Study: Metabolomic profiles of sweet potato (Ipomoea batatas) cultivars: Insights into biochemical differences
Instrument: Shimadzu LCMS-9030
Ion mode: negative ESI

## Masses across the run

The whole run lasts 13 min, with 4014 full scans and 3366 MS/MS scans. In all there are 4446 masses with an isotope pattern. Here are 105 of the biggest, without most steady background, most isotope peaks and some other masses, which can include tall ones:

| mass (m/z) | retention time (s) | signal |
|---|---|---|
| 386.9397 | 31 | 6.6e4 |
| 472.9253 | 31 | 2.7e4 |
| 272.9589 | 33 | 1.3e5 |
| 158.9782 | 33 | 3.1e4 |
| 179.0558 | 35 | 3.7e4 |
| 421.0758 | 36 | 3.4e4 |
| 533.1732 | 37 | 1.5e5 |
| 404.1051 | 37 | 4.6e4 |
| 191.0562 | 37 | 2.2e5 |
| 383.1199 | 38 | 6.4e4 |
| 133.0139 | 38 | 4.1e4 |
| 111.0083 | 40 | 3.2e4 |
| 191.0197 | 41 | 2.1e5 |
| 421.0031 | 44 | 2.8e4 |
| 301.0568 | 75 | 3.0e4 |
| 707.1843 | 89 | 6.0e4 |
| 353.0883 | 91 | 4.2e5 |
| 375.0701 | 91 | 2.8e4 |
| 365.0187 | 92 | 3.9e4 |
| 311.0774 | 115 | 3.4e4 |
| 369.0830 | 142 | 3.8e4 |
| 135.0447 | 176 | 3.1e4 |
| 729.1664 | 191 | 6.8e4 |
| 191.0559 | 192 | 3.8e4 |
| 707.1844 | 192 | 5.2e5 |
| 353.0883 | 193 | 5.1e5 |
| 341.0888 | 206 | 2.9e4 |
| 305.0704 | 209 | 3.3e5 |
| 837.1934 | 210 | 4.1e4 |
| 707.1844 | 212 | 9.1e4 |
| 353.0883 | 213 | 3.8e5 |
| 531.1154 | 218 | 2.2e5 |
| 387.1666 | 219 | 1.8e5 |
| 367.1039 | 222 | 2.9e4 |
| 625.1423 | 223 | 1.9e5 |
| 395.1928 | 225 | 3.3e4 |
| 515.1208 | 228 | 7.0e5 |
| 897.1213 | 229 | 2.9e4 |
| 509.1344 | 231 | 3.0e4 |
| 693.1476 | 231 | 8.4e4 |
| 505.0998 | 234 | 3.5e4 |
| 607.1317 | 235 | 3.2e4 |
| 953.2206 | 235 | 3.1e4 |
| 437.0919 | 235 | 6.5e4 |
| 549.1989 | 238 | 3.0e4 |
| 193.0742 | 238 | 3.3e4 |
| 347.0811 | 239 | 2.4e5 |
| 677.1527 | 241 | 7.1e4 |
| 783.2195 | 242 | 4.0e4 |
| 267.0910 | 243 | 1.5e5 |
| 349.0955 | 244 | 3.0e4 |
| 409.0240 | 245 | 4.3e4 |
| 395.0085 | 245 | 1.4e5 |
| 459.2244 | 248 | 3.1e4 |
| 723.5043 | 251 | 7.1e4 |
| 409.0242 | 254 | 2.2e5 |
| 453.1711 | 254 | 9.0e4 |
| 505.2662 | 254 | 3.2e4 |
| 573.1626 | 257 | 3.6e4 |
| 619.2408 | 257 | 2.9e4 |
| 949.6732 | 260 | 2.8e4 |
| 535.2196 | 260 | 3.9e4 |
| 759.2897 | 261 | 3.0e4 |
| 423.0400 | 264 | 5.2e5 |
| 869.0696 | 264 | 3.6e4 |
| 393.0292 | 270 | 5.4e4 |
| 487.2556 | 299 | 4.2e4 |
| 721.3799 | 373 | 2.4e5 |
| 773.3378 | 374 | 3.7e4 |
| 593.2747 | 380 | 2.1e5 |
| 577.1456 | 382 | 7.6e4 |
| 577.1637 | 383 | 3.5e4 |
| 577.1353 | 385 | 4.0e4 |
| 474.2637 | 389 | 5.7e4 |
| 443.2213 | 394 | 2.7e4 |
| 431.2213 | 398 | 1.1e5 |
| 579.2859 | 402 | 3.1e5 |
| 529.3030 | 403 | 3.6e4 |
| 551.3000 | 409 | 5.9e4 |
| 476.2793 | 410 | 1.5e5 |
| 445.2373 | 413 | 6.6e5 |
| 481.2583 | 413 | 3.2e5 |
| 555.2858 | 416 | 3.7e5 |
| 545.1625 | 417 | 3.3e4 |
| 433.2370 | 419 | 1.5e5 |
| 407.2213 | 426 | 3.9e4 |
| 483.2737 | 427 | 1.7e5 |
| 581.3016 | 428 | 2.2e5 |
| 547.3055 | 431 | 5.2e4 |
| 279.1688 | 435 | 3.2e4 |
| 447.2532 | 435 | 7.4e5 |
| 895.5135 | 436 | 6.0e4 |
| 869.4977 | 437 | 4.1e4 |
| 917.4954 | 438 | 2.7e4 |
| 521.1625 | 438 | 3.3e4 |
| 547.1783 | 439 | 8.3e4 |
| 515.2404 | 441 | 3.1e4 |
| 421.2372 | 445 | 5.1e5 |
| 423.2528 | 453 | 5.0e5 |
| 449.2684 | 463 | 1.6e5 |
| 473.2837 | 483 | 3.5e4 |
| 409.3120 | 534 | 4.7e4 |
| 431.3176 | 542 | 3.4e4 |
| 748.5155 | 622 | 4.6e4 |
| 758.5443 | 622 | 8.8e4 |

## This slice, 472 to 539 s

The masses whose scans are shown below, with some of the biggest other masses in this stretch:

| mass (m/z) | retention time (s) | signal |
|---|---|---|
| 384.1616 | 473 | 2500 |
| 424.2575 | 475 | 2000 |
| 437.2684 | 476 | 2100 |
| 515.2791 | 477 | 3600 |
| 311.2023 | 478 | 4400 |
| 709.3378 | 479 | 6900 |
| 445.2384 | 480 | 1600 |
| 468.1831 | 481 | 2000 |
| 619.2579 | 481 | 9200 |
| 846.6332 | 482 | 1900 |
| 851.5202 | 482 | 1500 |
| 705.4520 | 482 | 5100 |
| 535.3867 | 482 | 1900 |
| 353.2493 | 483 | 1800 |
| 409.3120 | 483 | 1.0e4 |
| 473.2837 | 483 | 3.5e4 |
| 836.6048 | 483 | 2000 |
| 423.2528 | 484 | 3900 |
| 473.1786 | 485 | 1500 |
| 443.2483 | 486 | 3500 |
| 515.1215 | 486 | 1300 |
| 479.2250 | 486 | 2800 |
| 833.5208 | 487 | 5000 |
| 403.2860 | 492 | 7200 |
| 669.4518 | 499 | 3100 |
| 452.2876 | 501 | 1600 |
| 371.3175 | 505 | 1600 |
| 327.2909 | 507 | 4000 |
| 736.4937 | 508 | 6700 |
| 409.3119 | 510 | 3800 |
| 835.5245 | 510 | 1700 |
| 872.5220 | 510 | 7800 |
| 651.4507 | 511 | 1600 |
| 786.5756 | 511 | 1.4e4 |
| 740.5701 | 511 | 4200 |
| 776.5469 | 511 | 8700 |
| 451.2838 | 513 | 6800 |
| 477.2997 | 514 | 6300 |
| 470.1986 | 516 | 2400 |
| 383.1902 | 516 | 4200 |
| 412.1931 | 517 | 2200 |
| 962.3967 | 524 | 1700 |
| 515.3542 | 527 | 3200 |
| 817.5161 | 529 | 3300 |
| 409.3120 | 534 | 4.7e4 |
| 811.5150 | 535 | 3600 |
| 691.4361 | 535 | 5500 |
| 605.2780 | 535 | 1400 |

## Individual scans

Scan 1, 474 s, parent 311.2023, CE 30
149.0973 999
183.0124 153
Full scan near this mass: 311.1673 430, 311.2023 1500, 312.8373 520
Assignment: Ion C21H27O2-, likely [M-H]- of C21H28O2; structure open. Confidence 0.78.
Possible structures for C21H28O2 [M-H]- (probability):
2-[(3,5-diethyl-2-hydroxyphenyl)methyl]-4,6-diethylphenol, CCc1cc(CC)c(O)c(Cc2cc(CC)cc(CC)c2O)c1: 0.10
Cc1cc(Cc2cc(C)c(C(C)C)cc2O)c(O)cc1C(C)C: 0.07
2-tert-butyl-6-[(3-tert-butyl-2-hydroxyphenyl)methyl]phenol, CC(C)(C)c1cccc(Cc2cccc(C(C)(C)C)c2O)c1O: 0.06
4-tert-butyl-2-[(5-tert-butyl-2-hydroxyphenyl)methyl]phenol, CC(C)(C)c1ccc(O)c(Cc2cc(C(C)(C)C)ccc2O)c1: 0.06
something else: 0.71

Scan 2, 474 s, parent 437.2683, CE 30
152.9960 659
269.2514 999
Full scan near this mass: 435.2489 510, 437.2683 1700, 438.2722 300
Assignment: Tentative composition C21H42O7P-. Another ion of the same compound would help confirm this. Some main peaks are unassigned, so the spectrum may be mixed.

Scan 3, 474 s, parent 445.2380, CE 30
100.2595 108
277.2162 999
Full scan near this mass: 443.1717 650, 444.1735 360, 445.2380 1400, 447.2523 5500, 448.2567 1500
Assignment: Ion C22H38O7P-, likely [M-H]- of C22H39O7P; structure open. This scan alone may not settle the call. Confidence 0.91.
Possible structures for C22H39O7P [M-H]- (probability):
CCC=CCC=CCC=CCCCCCCCC(=O)OCC(O)COP(=O)(O)OC (in silico): 0.12
CCC=CCC=CCC=CCCCCCCCC(=O)OC(CO)COP(=O)(O)OC (in silico): 0.04
something else: 0.84

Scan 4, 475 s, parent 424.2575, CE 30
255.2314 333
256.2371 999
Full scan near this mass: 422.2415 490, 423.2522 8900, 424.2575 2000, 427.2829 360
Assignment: Tentative composition C20H40O7P-. The selected precursor is its M+1 isotope peak.

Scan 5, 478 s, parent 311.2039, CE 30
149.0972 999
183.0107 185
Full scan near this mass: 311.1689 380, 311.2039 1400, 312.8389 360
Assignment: Ion C21H27O2-, likely [M-H]- of C21H28O2; structure open. Confidence 0.78. Class: Benzene and substituted derivatives.
Possible structures for C21H28O2 [M-H]- (probability):
2-[(3,5-diethyl-2-hydroxyphenyl)methyl]-4,6-diethylphenol, CCc1cc(CC)c(O)c(Cc2cc(CC)cc(CC)c2O)c1: 0.10
Cc1cc(Cc2cc(C)c(C(C)C)cc2O)c(O)cc1C(C)C: 0.07
2-tert-butyl-6-[(3-tert-butyl-2-hydroxyphenyl)methyl]phenol, CC(C)(C)c1cccc(Cc2cccc(C(C)(C)C)c2O)c1O: 0.06
4-tert-butyl-2-[(5-tert-butyl-2-hydroxyphenyl)methyl]phenol, CC(C)(C)c1ccc(O)c(Cc2cc(C(C)(C)C)ccc2O)c1: 0.06
something else: 0.71

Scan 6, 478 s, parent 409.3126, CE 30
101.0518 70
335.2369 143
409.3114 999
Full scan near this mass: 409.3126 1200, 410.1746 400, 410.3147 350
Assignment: Tentative composition C28H41O2-. This scan alone may not settle the call. Confidence 0.74.

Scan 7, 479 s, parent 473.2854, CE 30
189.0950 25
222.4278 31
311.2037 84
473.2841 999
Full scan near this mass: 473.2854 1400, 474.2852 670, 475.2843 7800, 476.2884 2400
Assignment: Composition C28H42O4P-; not identified further. This scan alone may not settle the call.

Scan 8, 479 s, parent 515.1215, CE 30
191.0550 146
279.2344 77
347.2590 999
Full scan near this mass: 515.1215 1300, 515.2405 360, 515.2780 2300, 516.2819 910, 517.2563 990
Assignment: Composition C25H23O12-; not identified further. This scan alone may not settle the call. Some main peaks are unassigned, so the spectrum may be mixed. The spectrum may be mixed.

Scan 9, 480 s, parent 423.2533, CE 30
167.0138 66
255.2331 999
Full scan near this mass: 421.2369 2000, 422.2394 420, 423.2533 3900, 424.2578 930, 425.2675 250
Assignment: Tentative composition C20H40O7P-. This scan alone may not settle the call. Confidence 0.86.
Possible structures for C20H41O7P [M-H]- (probability):
CCCCCCCCCCCCCCCC(=O)OCC(O)COP(=O)(O)OC: 0.27
(2-methoxy-3-phosphonooxypropyl) hexadecanoate, CCCCCCCCCCCCCCCC(=O)OCC(COP(=O)(O)O)OC: 0.05
(4-hexadecanoyloxy-4,4-dihydroxybutyl)phosphonic acid, CCCCCCCCCCCCCCCC(=O)OC(O)(O)CCCP(=O)(O)O: 0.03
something else: 0.65

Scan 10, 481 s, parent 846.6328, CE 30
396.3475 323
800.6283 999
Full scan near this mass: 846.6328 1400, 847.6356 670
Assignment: Assigned ions: 800.6283 C45H86NO10-, 396.3475 C24H46NO3-. Composition C46H88NO12-; not identified further. Confidence 0.95.

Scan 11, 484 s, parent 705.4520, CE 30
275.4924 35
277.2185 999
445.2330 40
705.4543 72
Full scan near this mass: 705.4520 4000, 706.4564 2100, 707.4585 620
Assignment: Tentative composition C38H67NaO8P-. Another ion of the same compound would help confirm this.

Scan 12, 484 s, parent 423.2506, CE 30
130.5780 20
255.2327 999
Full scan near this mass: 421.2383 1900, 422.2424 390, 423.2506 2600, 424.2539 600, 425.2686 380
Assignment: Tentative composition C20H40O7P-. This scan alone may not settle the call. Confidence 0.86.
Possible structures for C20H41O7P [M-H]- (probability):
CCCCCCCCCCCCCCCC(=O)OCC(O)COP(=O)(O)OC: 0.27
(2-methoxy-3-phosphonooxypropyl) hexadecanoate, CCCCCCCCCCCCCCCC(=O)OCC(COP(=O)(O)O)OC: 0.05
(4-hexadecanoyloxy-4,4-dihydroxybutyl)phosphonic acid, CCCCCCCCCCCCCCCC(=O)OC(O)(O)CCCP(=O)(O)O: 0.03
something else: 0.65

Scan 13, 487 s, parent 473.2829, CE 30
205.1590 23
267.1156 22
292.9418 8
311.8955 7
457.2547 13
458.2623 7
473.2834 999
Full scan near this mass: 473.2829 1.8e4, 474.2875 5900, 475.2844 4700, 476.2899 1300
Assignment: Ion C28H42O4P-, likely [M-H]- of C28H43O4P; structure open. This scan alone may not settle the call. Confidence 0.92.
Possible structures for C28H43O4P [M-H]- (probability):
bis(2,4-ditert-butylphenyl) hydrogen phosphate, CC(C)(C)c1ccc(OP(=O)(O)Oc2ccc(C(C)(C)C)cc2C(C)(C)C)c(C(C)(C)C)c1: 0.39
bis(3,5-ditert-butyl-4-hydroxyphenyl)phosphinic acid, CC(C)(C)c1cc(P(=O)(O)c2cc(C(C)(C)C)c(O)c(C(C)(C)C)c2)cc(C(C)(C)C)c1O: 0.10
bis(3,5-ditert-butylphenyl) hydrogen phosphate, CC(C)(C)c1cc(OP(=O)(O)Oc2cc(C(C)(C)C)cc(C(C)(C)C)c2)cc(C(C)(C)C)c1: 0.04
something else: 0.47

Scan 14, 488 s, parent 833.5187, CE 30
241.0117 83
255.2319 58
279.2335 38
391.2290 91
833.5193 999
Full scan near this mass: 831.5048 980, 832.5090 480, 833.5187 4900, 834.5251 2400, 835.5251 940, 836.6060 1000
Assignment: Peaks explained: 391.2290 C26H31O3-, 255.2319 C16H31O2-, 241.0117 C6H10O8P-. Ion C43H78O13P-, likely [M-H]- of C43H79O13P; structure open. Confidence 0.99.

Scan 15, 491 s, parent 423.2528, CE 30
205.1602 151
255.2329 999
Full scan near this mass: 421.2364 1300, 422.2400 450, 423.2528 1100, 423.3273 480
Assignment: Tentative composition C20H40O7P-. This scan alone may not settle the call. Confidence 0.86.
Possible structures for C20H41O7P [M-H]- (probability):
CCCCCCCCCCCCCCCC(=O)OCC(O)COP(=O)(O)OC: 0.27
(2-methoxy-3-phosphonooxypropyl) hexadecanoate, CCCCCCCCCCCCCCCC(=O)OCC(COP(=O)(O)O)OC: 0.05
(4-hexadecanoyloxy-4,4-dihydroxybutyl)phosphonic acid, CCCCCCCCCCCCCCCC(=O)OC(O)(O)CCCP(=O)(O)O: 0.03
something else: 0.65

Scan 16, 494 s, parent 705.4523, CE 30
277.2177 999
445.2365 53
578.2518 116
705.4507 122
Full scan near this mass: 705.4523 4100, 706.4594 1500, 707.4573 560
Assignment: Fragment formulas: 445.2365 C22H38O7P-, 277.2177 C18H29O2-. Ion C40H66O8P-, likely [M-H]- of C40H67O8P; structure open. Confidence 0.99.

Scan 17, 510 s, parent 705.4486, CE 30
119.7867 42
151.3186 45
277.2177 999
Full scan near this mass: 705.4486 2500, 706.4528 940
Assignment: [M+Na-2H]- of C38H69O8P; probably CCC=CCC=CCC=CCCCCCCCC(=O)OC(COC(=O)CCCCCCCCCCCCCCC)COP(=O)(O)OC or a near isomer. Confidence 0.77. Class: Glycerophospholipids. Another ion of the same compound would help confirm this.

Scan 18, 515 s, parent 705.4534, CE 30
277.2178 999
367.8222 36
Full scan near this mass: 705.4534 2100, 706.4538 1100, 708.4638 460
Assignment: Tentatively CCC=CCC=CCC=CCCCCCCCC(=O)OCC(COP(=O)(O)OC)OC(=O)CCCCCCCC=CCC=CCC=CCC or a related isomer (C40H67O8P, [M-H]-). Confidence 0.68. Class: Glycerophospholipids. This scan alone may not settle the call.

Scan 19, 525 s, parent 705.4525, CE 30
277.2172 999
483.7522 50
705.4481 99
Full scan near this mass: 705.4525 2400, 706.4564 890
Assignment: Tentatively the lipid PA 35:3 (C38H69O8P, [M+Na-2H]-). Another ion of the same compound would help confirm this. Confidence 0.57.

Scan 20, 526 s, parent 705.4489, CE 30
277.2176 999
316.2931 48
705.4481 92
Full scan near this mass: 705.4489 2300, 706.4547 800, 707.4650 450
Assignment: Probably PA 35:3, C38H69O8P, as [M+Na-2H]-. Another ion of the same compound would help confirm this. Confidence 0.79.

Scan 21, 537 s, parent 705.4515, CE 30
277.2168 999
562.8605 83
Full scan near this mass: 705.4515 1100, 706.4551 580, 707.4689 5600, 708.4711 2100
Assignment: Tentatively CCC=CCC=CCC=CCCCCCCCC(=O)OCC(COP(=O)(O)OC)OC(=O)CCCCCCCC=CCC=CCC=CCC or a related isomer (C40H67O8P, [M-H]-). This scan alone may not settle the call. Confidence 0.70.
Possible structures for C40H67O8P [M-H]- (probability):
CCC=CCC=CCC=CCCCCCCCC(=O)OCC(COP(=O)(O)OC)OC(=O)CCCCCCCC=CCC=CCC=CCC: 0.18
something else: 0.82

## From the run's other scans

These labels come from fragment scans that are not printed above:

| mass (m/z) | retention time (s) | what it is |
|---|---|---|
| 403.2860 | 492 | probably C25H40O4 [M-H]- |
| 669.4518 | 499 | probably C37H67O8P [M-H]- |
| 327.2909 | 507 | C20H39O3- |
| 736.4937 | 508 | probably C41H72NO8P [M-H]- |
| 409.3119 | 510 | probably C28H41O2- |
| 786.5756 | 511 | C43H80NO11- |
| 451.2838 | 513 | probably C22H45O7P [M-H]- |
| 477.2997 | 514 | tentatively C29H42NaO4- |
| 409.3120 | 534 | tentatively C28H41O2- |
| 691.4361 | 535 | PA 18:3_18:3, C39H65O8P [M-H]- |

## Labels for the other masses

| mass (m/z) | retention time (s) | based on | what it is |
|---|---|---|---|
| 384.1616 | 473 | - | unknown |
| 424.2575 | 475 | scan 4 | perhaps an isotope peak of C20H40O7P- |
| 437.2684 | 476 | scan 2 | tentatively C21H42O7P- (the spectrum may be mixed) |
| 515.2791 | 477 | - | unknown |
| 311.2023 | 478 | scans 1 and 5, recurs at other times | probably C21H28O2 [M-H]- (perhaps background, or a peak's tail) |
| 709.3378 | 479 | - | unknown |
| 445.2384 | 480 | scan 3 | probably C22H39O7P [M-H]- |
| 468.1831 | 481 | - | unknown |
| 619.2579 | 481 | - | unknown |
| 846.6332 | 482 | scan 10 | C46H88NO12- |
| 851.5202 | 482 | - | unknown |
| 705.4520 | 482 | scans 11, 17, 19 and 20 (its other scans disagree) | likely CCC=CCC=CCC=CCCCCCCCC(=O)OC(COC(=O)CCCCCCCCCCCCCCC)COP(=O)(O)OC or an isomer, C38H69O8P [M+Na-2H]- |
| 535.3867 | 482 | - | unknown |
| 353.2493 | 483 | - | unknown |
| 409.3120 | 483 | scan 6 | tentatively C28H41O2- |
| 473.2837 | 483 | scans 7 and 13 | probably C28H43O4P [M-H]- |
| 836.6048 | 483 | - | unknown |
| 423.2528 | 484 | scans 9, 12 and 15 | tentatively C20H40O7P- |
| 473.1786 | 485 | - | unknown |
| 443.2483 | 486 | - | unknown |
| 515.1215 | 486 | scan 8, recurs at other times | probably C25H23O12- (the spectrum may be mixed) (perhaps background, or a peak's tail) |
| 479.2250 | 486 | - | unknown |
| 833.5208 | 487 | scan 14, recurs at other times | probably C43H79O13P [M-H]- (perhaps background, or a peak's tail) |
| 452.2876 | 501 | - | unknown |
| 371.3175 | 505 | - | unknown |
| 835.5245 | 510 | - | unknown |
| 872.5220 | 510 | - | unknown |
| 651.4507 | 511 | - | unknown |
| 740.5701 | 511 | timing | probably [M-H]- of the molecule that gives 786.5756 (C42H79NO9) |
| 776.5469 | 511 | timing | probably [M+Cl]- of the molecule that gives 786.5756 (C42H79NO9) |
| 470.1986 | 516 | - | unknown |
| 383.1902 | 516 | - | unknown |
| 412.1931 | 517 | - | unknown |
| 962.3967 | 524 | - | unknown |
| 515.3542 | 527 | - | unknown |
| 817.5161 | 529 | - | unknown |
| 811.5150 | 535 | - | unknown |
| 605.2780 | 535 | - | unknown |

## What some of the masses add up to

- At 511 s, 3 masses probably come from one molecule, C42H79NO9: 786.5756 [M+HCOO]-, 740.5701 [M-H]- and 776.5469 [M+Cl]-.